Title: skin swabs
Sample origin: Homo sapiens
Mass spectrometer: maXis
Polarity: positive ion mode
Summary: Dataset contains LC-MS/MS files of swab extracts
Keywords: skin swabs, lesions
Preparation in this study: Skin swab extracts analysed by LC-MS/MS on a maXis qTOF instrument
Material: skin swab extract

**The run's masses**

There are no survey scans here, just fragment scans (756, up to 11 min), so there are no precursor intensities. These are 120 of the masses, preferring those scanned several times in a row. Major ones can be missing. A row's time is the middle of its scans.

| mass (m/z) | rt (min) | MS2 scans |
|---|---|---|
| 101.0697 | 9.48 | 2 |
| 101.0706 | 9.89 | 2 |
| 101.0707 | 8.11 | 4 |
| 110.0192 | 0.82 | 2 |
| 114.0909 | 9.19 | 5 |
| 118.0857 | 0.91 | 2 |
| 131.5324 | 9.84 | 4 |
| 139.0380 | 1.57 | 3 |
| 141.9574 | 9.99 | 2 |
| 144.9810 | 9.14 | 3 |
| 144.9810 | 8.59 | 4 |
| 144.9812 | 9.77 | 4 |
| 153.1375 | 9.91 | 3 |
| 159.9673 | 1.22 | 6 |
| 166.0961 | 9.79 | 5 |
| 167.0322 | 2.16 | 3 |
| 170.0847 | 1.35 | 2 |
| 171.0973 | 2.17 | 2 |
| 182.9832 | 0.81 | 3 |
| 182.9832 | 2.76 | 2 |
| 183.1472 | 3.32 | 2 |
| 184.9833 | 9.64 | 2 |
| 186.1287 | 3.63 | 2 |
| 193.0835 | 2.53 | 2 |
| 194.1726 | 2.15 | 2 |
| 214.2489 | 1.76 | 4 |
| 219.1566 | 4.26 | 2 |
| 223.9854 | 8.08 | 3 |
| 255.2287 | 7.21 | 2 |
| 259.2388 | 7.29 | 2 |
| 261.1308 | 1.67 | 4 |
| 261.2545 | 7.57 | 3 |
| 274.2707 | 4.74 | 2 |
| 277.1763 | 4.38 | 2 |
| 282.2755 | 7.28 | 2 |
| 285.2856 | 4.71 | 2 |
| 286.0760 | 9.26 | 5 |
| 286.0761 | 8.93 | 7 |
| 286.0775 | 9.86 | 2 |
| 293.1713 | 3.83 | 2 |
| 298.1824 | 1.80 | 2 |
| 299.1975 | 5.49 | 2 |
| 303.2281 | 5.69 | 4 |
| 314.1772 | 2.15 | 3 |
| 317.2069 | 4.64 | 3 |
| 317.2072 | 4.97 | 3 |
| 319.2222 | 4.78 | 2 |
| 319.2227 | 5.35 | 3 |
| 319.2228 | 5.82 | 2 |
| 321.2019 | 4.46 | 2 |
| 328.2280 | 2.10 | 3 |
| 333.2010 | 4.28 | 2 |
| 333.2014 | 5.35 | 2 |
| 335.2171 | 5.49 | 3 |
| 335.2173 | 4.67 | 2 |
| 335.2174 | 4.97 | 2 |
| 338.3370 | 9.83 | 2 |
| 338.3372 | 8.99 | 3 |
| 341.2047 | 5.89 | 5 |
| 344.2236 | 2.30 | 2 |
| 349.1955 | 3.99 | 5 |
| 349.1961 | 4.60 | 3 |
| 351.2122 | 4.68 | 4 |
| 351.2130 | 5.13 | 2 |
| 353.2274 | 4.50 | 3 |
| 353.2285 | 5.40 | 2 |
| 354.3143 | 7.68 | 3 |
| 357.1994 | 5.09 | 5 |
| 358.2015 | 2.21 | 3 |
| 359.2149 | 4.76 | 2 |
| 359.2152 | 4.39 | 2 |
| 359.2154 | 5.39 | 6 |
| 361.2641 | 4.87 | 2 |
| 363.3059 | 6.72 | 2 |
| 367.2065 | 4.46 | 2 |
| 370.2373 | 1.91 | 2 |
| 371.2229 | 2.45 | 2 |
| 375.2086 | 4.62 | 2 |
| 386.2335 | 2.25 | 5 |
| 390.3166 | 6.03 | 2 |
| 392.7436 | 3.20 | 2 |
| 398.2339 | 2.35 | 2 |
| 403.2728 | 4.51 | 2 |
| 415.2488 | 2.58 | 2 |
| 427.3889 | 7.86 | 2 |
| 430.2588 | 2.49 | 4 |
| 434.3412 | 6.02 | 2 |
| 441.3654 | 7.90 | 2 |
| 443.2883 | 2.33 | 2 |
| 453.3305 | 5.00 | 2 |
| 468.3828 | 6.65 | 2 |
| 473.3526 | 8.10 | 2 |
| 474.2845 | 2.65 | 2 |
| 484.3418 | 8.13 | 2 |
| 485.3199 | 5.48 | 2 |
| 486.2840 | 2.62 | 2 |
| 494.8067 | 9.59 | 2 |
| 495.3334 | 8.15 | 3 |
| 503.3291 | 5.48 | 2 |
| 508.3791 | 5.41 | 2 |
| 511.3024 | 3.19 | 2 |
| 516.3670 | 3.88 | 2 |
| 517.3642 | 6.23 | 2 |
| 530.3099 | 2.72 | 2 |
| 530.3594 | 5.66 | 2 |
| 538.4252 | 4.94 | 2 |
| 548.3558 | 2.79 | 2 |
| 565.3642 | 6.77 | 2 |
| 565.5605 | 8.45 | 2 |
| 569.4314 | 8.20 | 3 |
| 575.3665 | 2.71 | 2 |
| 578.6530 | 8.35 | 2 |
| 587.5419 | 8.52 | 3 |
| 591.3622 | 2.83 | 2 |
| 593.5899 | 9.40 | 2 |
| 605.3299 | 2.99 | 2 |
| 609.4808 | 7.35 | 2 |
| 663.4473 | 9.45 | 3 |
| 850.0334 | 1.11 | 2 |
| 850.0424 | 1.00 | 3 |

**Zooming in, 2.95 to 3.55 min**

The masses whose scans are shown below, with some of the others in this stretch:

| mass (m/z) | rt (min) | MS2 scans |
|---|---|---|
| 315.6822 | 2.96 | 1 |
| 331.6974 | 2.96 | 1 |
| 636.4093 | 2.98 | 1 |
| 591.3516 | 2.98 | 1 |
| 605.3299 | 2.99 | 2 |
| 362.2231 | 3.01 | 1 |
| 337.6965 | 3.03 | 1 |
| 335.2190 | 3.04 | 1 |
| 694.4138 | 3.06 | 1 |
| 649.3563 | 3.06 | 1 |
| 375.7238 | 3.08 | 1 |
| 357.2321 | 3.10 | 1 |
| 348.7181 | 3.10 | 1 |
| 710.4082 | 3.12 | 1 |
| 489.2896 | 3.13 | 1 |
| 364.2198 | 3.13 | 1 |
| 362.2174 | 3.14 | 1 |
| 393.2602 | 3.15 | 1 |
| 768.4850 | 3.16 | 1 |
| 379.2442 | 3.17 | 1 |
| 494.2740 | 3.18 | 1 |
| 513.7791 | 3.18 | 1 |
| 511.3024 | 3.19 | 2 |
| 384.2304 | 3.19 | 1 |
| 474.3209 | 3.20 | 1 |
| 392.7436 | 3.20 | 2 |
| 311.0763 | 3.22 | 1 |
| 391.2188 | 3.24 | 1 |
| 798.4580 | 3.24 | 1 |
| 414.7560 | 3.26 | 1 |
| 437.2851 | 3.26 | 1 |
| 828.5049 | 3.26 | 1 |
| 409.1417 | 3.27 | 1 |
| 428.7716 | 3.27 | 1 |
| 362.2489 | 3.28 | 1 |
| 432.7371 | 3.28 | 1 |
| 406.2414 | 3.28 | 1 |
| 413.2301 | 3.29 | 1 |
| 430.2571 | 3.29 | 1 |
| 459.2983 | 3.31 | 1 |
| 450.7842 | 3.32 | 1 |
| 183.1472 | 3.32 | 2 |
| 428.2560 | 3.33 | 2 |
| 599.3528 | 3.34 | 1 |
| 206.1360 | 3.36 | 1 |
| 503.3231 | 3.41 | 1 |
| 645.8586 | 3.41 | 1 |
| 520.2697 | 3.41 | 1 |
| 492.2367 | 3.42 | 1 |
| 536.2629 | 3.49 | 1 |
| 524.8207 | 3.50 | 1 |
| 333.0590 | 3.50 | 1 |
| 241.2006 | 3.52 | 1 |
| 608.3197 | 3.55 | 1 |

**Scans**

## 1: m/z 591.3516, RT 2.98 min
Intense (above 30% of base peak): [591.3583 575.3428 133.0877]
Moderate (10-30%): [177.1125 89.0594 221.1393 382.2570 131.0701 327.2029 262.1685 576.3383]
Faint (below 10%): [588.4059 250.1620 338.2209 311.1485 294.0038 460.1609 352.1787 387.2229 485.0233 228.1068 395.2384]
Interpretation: Tentative composition C26H55O14+. A better scan would help confirm this.

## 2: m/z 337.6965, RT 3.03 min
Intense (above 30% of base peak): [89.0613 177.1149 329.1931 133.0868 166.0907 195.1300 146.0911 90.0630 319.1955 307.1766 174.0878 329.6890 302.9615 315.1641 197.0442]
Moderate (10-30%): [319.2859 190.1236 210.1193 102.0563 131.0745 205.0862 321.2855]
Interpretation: Small ions: 102.0563 C4H8NO2+, 89.0613 C4H9O2+. Commonly read as 89.0613 (polyethylene glycol unit), though other structures fit.

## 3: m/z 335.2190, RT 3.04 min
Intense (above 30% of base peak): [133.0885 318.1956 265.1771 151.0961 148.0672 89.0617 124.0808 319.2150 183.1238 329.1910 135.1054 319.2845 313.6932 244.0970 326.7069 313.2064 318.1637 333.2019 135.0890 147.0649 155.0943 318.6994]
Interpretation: Tentative composition C20H31O4+. A better scan would help confirm this. Much of the strong signal is not assigned to this ion.

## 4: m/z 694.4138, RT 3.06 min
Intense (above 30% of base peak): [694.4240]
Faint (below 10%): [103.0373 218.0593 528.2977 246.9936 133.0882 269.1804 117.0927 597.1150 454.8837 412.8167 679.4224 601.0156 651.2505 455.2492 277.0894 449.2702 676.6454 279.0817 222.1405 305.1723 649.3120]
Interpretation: Small ions: 117.0927 C6H13O2+, 103.0373 C4H7O3+. Formula candidates: C37H60NO11+, score 0.13.

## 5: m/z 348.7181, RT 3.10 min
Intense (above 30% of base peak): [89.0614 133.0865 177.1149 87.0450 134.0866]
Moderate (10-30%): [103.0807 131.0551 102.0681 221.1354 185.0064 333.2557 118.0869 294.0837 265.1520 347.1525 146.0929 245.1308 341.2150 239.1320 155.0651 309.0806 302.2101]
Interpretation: Small ions: 118.0869 C5H12NO2+, 89.0614 C4H9O2+, 87.0450 C4H7O2+. Commonly read as 89.0614 (polyethylene glycol unit), though other structures fit.

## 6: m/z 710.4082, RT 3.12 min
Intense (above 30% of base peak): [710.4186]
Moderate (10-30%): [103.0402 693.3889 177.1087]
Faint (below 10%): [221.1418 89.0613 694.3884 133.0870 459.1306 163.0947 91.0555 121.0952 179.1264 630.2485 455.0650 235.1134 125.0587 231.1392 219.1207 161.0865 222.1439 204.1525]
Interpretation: Small ions: 121.0952 C4H13N2O2+, 89.0613 C4H9O2+. Commonly read as 89.0613 (polyethylene glycol unit), though other structures fit. Formula candidates: C33H56N7O10+, score 0.15.

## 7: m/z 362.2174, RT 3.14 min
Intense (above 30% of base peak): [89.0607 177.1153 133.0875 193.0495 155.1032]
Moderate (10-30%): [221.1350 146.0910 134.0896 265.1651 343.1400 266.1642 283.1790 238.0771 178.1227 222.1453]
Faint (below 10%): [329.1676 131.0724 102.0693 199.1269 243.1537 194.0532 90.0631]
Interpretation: Small ions: 89.0607 C4H9O2+. Commonly read as 89.0607 (polyethylene glycol unit), though other structures fit.

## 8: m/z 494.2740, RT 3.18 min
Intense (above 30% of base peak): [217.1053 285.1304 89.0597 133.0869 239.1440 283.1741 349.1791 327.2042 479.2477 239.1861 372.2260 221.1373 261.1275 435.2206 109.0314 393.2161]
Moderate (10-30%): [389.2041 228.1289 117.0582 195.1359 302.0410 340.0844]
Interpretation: Small ions: 89.0597 C4H9O2+. Commonly read as 89.0597 (polyethylene glycol unit), though other structures fit. Formula candidates: C26H40NO8+, score 0.41.

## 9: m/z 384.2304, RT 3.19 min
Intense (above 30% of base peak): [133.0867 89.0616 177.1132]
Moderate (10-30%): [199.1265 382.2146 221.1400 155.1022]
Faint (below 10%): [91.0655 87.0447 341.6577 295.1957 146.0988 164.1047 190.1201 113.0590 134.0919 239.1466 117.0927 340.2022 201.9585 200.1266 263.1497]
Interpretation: Tentative composition C18H35NNaO6+. Another ion of the same compound would help confirm this.
Peak assignments: 263.1497 C12H23O6+ loss of C6H12NNa | 239.1466 C10H23O6+ loss of C8H12NNa | 221.1400 C10H21O5+ loss of C8H14NNaO | 190.1201 C10H17NNaO+ loss of C8H18O5 | 177.1132 C8H17O4+ | 164.1047 C8H15NNaO+ | 155.1022 C7H16NaO2+ | 133.0867 C6H13O3+ | 117.0927 C6H13O2+ | 87.0447 C4H7O2+

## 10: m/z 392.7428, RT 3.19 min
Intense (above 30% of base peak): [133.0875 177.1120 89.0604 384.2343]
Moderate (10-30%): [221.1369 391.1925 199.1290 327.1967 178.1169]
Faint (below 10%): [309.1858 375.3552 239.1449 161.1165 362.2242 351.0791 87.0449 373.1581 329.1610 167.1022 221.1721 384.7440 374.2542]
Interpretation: Small ions: 89.0604 C4H9O2+, 87.0449 C4H7O2+. Commonly read as 89.0604 (polyethylene glycol unit), though other structures fit.

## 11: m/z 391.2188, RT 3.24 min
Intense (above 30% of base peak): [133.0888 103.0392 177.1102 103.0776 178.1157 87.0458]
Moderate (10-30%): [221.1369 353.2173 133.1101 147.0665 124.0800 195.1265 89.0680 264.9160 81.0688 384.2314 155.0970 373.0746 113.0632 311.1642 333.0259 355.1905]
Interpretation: Small ions: 87.0458 C4H7O2+.

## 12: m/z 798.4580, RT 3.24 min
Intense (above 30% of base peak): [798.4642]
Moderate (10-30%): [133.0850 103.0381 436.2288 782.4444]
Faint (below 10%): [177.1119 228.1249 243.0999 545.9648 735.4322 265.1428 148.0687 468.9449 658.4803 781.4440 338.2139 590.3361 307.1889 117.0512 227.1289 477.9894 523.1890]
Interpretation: Small ions: 103.0381 C4H7O3+.

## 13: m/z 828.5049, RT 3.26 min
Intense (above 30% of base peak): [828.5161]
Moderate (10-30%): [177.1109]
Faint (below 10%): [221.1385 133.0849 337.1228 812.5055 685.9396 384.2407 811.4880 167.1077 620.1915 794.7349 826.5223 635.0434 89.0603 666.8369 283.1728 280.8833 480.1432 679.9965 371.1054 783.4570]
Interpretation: Tentative composition C36H78NO19+. A better scan would help confirm this.

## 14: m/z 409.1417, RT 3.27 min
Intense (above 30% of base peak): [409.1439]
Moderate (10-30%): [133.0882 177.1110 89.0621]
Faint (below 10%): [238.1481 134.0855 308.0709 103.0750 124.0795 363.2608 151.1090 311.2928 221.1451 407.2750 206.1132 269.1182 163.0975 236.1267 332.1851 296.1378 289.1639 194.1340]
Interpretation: Ion formula C18H26NaO9+; adduct and structure open. Another ion of the same compound would help confirm this.

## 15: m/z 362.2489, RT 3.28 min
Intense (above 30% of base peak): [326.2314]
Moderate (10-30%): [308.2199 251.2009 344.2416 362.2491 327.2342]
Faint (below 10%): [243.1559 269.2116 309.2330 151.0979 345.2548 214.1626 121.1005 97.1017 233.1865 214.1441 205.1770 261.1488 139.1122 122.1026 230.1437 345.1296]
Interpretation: Tentative composition C18H36NO6+.
Peak assignments: 362.2491 precursor | 344.2416 C18H34NO5+ loss of H2O | 326.2314 C18H32NO4+ loss of 2 H2O | 308.2199 C18H30NO3+ loss of 3 H2O | 269.2116 C16H29O3+ loss of C2H7NO3 | 251.2009 C16H27O2+ | 243.1559 C13H23O4+ loss of C5H13NO2 | 151.0979 C6H15O4+

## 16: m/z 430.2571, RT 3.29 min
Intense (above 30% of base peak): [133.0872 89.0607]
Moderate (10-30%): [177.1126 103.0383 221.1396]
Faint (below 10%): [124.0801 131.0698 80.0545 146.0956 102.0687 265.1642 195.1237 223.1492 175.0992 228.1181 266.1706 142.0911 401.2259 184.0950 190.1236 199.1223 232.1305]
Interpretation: Small ions: 103.0383 C4H7O3+, 89.0607 C4H9O2+. Commonly read as 89.0607 (polyethylene glycol unit), though other structures fit.

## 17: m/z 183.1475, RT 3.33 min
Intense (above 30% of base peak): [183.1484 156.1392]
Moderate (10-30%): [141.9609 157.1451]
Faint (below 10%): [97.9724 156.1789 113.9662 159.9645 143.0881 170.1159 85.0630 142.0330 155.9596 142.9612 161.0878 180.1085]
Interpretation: C10H19N2O+; most likely C10H18N2O as [M+H]+. No structure assigned. A better scan would help confirm this.
Peak assignments: 183.1484 precursor | 156.1392 C9H18NO+ loss of HCN

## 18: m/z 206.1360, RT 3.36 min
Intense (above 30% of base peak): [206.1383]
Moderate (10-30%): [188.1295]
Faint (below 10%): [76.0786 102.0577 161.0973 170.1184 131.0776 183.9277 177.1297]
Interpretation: Ion formula C9H20NO4+; adduct and structure open. A better scan would help confirm this.

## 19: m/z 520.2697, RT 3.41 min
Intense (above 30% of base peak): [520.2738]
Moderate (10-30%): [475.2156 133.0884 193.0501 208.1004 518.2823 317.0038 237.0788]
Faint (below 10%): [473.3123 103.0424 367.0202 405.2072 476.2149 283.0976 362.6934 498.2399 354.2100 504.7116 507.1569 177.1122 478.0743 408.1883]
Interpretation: Precursor loses C2H7N to 475.2156. Formula candidates: C31H38NO6+, score 0.15.

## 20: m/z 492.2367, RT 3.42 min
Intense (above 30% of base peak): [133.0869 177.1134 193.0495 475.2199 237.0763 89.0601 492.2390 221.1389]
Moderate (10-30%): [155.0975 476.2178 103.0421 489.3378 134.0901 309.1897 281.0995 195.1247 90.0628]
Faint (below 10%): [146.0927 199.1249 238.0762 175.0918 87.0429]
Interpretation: Small ions: 89.0601 C4H9O2+, 87.0429 C4H7O2+. Commonly read as 89.0601 (polyethylene glycol unit), though other structures fit.

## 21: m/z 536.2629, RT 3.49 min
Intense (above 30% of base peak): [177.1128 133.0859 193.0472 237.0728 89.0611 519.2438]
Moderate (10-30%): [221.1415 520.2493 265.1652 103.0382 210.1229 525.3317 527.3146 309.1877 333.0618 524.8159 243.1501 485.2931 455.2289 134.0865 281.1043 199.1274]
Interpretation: Tentative composition C24H42NO12+. A better scan would help confirm this.
Peak assignments: 519.2438 C24H39O12+ loss of NH3 | 455.2289 C23H35O9+ | 265.1652 C12H25O6+ | 237.0728 C12H13O5+ | 193.0472 C10H9O4+ | 177.1128 C8H17O4+ | 133.0859 C6H13O3+ | 103.0382 C4H7O3+ | 89.0611 C4H9O2+

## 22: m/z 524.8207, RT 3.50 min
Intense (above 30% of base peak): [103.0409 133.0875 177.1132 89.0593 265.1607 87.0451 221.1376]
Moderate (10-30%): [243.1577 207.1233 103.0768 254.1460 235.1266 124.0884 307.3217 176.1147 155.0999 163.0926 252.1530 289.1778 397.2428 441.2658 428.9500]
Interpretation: Small ions: 103.0768 C5H11O2+, 89.0593 C4H9O2+, 87.0451 C4H7O2+. Commonly read as 89.0593 (polyethylene glycol unit), though other structures fit.

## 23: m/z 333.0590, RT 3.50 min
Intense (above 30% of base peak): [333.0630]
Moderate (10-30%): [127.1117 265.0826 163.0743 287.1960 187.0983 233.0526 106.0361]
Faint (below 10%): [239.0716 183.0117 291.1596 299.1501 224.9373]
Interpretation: Tentative composition C12H14N4NaO4S+. Another ion of the same compound would help confirm this.

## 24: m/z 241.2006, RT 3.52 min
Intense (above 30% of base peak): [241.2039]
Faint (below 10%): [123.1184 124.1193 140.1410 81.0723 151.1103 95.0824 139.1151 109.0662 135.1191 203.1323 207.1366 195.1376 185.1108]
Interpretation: Small ions: 123.1184 C9H15+.

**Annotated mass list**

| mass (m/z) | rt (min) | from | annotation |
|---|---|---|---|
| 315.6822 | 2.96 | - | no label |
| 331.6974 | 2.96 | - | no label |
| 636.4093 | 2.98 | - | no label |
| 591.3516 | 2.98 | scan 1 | tentatively C26H55O14+ |
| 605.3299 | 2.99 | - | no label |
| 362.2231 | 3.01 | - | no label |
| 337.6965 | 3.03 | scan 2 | no label |
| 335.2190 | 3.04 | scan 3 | tentatively C20H31O4+ (the spectrum may be mixed) |
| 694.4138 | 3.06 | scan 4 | no label |
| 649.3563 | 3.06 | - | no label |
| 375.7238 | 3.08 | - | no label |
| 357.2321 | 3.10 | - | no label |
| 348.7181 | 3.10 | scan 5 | no label |
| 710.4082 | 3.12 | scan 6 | no label |
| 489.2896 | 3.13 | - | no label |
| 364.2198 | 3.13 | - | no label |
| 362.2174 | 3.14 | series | likely a PEG-type polymer or detergent, one of a series 44.026 Da apart in neutral mass |
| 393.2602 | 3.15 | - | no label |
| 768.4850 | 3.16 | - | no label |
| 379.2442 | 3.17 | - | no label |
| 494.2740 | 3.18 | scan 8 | no label |
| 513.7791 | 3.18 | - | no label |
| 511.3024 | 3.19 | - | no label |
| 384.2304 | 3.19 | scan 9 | tentatively C18H35NNaO6+, in a PEG-type series, so probably a contaminant |
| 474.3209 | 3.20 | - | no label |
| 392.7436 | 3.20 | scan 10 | no label |
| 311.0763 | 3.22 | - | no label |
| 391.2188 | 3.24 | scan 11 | no label |
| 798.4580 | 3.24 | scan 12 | no label |
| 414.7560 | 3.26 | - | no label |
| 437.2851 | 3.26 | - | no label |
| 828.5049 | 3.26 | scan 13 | tentatively C36H78NO19+ |
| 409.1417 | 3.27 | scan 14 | probably C18H26NaO9+ |
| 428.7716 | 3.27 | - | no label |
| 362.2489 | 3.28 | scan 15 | tentatively C18H36NO6+ |
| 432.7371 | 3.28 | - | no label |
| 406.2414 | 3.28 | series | likely a PEG-type polymer or detergent, one of a series 44.026 Da apart in neutral mass |
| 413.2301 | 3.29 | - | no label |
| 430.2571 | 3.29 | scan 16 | no label |
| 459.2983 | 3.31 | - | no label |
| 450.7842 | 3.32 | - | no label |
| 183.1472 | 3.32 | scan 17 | probably C10H18N2O [M+H]+ |
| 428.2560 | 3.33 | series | likely a PEG-type polymer or detergent, one of a series 44.026 Da apart in neutral mass |
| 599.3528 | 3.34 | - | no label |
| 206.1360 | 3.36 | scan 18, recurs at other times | probably C9H20NO4+ (perhaps background, or a peak's tail) |
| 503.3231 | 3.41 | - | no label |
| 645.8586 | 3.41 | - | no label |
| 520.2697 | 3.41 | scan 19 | no label |
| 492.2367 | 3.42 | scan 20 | no label |
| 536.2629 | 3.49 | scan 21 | tentatively C24H42NO12+ |
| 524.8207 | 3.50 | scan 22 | no label |
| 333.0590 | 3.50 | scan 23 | tentatively C12H14N4NaO4S+ |
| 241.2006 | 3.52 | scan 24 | no label |
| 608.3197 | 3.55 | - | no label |